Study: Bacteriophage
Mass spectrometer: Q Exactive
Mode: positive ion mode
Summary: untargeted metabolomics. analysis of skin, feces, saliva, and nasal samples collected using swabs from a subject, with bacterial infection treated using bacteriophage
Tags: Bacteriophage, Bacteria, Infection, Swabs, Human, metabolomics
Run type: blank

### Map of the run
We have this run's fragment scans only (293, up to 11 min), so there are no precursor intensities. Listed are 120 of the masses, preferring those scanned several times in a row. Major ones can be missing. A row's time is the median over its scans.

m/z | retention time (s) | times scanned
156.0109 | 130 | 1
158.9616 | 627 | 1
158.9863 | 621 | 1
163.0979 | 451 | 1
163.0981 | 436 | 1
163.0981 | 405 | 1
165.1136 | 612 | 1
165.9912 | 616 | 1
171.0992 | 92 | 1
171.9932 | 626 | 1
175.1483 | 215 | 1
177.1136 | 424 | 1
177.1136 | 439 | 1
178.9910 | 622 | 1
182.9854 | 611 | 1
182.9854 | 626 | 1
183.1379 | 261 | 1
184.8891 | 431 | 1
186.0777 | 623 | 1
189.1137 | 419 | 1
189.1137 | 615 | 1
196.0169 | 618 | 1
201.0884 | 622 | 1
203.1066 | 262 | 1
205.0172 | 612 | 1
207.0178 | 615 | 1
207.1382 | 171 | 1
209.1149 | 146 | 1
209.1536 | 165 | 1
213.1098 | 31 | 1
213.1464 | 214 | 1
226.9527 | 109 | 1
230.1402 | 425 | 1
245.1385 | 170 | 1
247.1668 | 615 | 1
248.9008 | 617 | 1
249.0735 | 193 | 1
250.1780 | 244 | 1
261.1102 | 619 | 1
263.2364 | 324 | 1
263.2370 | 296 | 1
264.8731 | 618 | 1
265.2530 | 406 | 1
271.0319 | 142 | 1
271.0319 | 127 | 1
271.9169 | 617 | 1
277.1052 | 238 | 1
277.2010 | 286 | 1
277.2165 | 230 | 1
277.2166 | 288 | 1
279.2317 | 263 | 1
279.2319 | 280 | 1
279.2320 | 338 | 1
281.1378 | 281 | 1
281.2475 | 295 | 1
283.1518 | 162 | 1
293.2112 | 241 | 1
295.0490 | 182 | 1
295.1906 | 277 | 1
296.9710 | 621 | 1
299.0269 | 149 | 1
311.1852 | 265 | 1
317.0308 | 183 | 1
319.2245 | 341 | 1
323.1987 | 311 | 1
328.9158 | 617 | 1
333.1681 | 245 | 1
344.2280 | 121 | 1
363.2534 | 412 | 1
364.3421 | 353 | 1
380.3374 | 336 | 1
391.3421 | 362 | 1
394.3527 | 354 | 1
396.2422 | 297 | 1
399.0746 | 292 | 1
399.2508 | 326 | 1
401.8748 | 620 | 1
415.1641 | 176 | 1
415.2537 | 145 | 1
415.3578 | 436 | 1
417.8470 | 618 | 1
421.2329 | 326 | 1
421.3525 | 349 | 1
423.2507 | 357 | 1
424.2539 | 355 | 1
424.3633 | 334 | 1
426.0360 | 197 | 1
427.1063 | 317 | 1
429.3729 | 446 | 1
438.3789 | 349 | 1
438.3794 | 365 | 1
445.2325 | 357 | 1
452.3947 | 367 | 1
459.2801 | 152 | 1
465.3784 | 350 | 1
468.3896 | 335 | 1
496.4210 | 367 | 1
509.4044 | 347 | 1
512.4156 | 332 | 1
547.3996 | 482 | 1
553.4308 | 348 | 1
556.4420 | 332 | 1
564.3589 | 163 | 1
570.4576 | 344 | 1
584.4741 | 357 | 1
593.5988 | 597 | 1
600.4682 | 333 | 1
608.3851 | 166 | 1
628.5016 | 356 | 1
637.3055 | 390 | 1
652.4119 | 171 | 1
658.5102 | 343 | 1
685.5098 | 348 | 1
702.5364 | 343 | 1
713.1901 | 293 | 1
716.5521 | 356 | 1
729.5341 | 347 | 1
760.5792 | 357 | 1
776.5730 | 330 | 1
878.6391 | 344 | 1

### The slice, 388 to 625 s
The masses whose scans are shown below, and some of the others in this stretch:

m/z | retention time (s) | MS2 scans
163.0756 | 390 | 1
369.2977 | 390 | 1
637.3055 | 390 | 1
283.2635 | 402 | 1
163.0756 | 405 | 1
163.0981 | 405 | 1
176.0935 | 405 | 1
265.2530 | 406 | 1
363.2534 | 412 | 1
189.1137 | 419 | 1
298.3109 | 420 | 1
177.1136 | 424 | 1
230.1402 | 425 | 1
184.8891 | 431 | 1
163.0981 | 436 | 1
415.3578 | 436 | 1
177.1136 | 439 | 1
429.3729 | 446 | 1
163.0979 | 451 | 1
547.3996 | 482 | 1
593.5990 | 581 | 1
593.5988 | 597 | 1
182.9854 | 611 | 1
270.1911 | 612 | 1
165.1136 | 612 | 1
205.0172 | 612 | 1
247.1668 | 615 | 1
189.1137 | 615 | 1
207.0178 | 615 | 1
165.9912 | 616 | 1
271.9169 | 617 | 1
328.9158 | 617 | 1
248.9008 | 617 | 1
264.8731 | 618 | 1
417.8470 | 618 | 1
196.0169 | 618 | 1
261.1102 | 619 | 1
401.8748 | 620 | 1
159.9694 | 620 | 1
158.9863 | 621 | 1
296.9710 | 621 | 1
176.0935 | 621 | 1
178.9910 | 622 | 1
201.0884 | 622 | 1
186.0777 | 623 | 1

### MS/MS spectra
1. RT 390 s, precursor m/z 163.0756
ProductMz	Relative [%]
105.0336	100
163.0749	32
The ion is C10H11O2+.
Ranked candidates:
- 3-hydroxypropyl benzoate, O=C(OCCCO)c1ccccc1 as [M+H-H2O]+: 4%
- Benzoylacetone, CC(=O)CC(=O)c1ccccc1 as [M+H]+: 4%
- Allyl benzoate, C=CCOC(=O)c1ccccc1 as [M+H]+: 4%
- something else: 88%
Peak formulas, by exact mass:
- 163.0749 = C10H11O2+ precursor
- 105.0336 = C7H5O+ (C3H6O lost)

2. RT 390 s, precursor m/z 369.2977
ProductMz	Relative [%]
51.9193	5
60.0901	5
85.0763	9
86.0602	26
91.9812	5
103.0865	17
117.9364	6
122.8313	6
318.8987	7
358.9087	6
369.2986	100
The ion is C20H42NaO4+. Another ion of the same compound would help confirm this.

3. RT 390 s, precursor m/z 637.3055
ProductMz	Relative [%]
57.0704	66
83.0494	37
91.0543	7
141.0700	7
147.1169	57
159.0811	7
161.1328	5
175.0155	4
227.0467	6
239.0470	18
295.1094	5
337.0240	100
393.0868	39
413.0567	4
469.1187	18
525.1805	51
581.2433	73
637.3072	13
Tentative composition C33H51O8P2+.
Ranked candidates for C33H50O8P2 [M+H]+:
- CC(C)(C)c1ccc(OP2(=O)OCC3(CO2)COP(=O)(Oc2ccc(C(C)(C)C)cc2C(C)(C)C)OC3)c(C(C)(C)C)c1: 49%
- something else: 51%
Peak formulas, by exact mass:
- 637.3072 = C33H51O8P2+ precursor
- 581.2433 = C29H43O8P2+ (C4H8 lost)
- 525.1805 = C25H35O8P2+
- 469.1187 = C21H27O8P2+
- 413.0567 = C17H19O8P2+
- 393.0868 = C15H23O8P2+
- 337.0240 = C11H15O8P2+
- 295.1094 = C15H20O4P+
- 239.0470 = C11H12O4P+
- 227.0467 = C10H12O4P+
- 175.0155 = C6H8O4P+
- 161.1328 = C12H17+
- 159.0811 = C11H11O+
- 147.1169 = C11H15+
- 141.0700 = C11H9+
- 91.0543 = C7H7+
- 83.0494 = C5H7O+
- 57.0704 = C4H9+

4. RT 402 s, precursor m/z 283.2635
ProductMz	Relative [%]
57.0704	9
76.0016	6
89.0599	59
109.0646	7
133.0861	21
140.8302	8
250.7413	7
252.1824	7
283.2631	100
Tentative composition C18H35O2+.
Peak formulas, by exact mass:
- 283.2631 = C18H35O2+ precursor
- 109.0646 = C7H9O+
- 57.0704 = C4H9+

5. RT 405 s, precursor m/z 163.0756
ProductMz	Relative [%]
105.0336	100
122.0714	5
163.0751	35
Likely formula C10H10O2 ([M+H]+, ion C10H11O2+).
Ranked candidates for C10H10O2 [M+H]+:
- Allyl benzoate, C=CCOC(=O)c1ccccc1: 22%
- Benzoylacetone, CC(=O)CC(=O)c1ccccc1: 15%
- 1-(7-methoxycyclohepta-1,3,4,6-tetraen-1-yl)ethanone, COC1=CC=C=CC=C1C(C)=O: 6%
- something else: 57%
Peak formulas, by exact mass:
- 163.0751 = C10H11O2+ precursor
- 105.0336 = C7H5O+ (C3H6O lost)

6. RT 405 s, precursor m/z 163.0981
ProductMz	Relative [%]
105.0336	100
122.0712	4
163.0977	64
Tentative composition C8H11N4+.

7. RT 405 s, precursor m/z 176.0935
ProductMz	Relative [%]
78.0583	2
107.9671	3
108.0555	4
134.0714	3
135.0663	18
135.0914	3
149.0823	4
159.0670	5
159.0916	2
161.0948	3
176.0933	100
The ion is C8H10N5+.
Peak formulas, by exact mass:
- 176.0933 = C8H10N5+ precursor
- 159.0670 = C8H7N4+ (NH3 lost)
- 149.0823 = C7H9N4+ (HCN lost)
- 135.0663 = C6H7N4+ (C2H3N lost)
- 134.0714 = C7H8N3+ (CH2N2 lost)
- 108.0555 = C5H6N3+ (C3H4N2 lost)

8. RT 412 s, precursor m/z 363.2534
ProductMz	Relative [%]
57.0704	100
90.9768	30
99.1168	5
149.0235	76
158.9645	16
[M+H]+ of C22H34O4; a weak lead is Diheptyl phthalate, CCCCCCCOC(=O)c1ccccc1C(=O)OCCCCCCC or something close to it. Class: Benzene and substituted derivatives.
Peak formulas, by exact mass:
- 149.0235 = C8H5O3+
- 99.1168 = C7H15+
- 57.0704 = C4H9+

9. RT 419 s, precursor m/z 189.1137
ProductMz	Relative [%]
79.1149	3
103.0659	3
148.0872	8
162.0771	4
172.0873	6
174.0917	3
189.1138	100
Tentative composition C10H13N4+.
Peak formulas, by exact mass:
- 189.1138 = C10H13N4+ precursor
- 172.0873 = C10H10N3+ (NH3 lost)
- 148.0872 = C8H10N3+ (C2H3N lost)

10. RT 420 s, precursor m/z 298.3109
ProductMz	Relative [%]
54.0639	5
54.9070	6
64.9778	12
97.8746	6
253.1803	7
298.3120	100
Tentative composition C19H40NO+.

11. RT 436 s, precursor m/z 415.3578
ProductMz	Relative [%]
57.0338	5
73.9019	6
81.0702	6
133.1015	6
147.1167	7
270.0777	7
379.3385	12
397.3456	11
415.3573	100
The ion is C28H47O2+. A better scan would help confirm this.

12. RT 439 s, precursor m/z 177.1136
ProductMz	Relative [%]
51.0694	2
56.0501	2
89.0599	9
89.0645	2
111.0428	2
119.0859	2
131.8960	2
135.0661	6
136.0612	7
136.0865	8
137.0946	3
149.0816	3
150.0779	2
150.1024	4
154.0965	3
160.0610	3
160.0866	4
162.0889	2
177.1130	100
Tentative composition C9H13N4+.

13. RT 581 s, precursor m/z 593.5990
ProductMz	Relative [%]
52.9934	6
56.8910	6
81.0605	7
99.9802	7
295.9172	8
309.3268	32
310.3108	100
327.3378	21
[M+H]+ of C38H76N2O2; probably CCCCCCCCCCCCCCCCCC(=O)NCCNC(=O)CCCCCCCCCCCCCCCCC or a near isomer. Class: Fatty Acyls.
Peak formulas, by exact mass:
- 327.3378 = C20H43N2O+
- 310.3108 = C20H40NO+
- 309.3268 = C20H41N2+

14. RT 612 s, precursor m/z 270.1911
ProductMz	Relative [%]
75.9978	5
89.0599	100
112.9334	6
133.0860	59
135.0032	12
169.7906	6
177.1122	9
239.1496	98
[M+NH4]+ of C11H24O6; best candidate, uncertain: 2,5,8,11,14-Pentaoxahexadecan-16-ol, COCCOCCOCCOCCOCCO. Class: Organooxygen compounds.
Ranked candidates for C11H24O6 [M+NH4]+:
- 2,5,8,11,14-Pentaoxahexadecan-16-ol, COCCOCCOCCOCCOCCO: 60%
- something else: 40%
Peak formulas, by exact mass:
- 239.1496 = C10H23O6+ (CH5N lost)
- 177.1122 = C8H17O4+
- 133.0860 = C6H13O3+
- 89.0599 = C4H9O2+

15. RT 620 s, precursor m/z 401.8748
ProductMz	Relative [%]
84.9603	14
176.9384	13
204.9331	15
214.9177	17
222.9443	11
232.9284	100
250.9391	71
Reads as inorganic or metal-containing ion.

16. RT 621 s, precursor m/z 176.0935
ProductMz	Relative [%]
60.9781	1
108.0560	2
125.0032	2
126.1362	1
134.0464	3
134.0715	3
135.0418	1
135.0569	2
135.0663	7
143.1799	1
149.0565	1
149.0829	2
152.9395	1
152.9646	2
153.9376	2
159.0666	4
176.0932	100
The ion is C8H10N5+.
Peak formulas, by exact mass:
- 176.0932 = C8H10N5+ precursor
- 159.0666 = C8H7N4+ (NH3 lost)
- 149.0829 = C7H9N4+ (HCN lost)
- 135.0663 = C6H7N4+ (C2H3N lost)
- 134.0715 = C7H8N3+ (CH2N2 lost)
- 134.0464 = C5H4N5+ (C3H6 lost)
- 108.0560 = C5H6N3+ (C3H4N2 lost)

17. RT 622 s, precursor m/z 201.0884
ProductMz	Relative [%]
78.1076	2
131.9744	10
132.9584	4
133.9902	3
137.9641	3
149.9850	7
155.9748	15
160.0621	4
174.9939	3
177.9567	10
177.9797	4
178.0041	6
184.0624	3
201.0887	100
Losses from the precursor: NH3 to 184.0624. Small ions: 160.0621 C7H6N5+. No confident formula. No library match.

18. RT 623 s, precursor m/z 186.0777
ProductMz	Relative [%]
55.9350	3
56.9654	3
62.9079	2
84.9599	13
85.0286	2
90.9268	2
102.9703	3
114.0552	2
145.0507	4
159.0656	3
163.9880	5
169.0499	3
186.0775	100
Small ions: 169.0499 C8H9O4+, 159.0656 C7H11O4+, 145.0507 C7H5N4+, 114.0552 C5H8NO2+, 85.0286 C4H5O2+. No confident formula. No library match.

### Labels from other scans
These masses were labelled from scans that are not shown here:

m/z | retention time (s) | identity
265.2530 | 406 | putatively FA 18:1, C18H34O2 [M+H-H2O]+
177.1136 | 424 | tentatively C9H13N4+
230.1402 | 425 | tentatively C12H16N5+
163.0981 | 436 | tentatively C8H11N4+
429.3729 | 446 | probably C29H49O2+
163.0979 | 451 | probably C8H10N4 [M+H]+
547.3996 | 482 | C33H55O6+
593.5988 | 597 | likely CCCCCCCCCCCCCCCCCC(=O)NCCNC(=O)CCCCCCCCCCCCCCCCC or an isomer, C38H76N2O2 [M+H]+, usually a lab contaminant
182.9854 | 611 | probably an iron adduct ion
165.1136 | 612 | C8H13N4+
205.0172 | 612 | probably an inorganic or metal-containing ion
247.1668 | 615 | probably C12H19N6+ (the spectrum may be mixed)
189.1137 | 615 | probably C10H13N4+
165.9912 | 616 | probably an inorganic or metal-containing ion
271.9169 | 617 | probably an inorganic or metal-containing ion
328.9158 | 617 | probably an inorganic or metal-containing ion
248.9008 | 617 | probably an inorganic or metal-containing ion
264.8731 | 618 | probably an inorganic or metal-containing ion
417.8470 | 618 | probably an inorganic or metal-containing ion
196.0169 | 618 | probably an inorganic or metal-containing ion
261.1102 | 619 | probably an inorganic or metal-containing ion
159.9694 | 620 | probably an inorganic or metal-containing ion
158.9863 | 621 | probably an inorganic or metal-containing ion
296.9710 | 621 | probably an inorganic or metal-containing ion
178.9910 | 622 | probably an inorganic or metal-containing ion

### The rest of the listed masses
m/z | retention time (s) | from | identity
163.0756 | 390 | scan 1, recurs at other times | C10H11O2+ (perhaps background, or a peak's tail)
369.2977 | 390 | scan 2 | probably C20H42NaO4+
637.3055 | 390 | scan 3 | tentatively C33H51O8P2+
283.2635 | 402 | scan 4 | tentatively C18H35O2+
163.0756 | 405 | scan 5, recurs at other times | probably C10H10O2 [M+H]+ (perhaps background, or a peak's tail)
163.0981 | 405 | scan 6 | tentatively C8H11N4+
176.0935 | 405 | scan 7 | C8H10N5+
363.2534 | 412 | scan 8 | tentatively Diheptyl phthalate or an isomer, C22H34O4 [M+H]+, usually a lab contaminant
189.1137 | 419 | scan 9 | tentatively C10H13N4+
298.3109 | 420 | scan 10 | tentatively C19H40NO+
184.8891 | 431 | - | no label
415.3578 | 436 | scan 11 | probably C28H47O2+
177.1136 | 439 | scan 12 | tentatively C9H13N4+
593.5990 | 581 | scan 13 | likely CCCCCCCCCCCCCCCCCC(=O)NCCNC(=O)CCCCCCCCCCCCCCCCC or an isomer, C38H76N2O2 [M+H]+, usually a lab contaminant
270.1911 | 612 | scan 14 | tentatively 2,5,8,11,14-Pentaoxahexadecan-16-ol, C11H24O6 [M+NH4]+, usually a lab contaminant
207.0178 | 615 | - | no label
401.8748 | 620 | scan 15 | probably an inorganic or metal-containing ion
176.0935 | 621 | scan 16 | C8H10N5+
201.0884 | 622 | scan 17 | no label
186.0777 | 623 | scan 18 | no label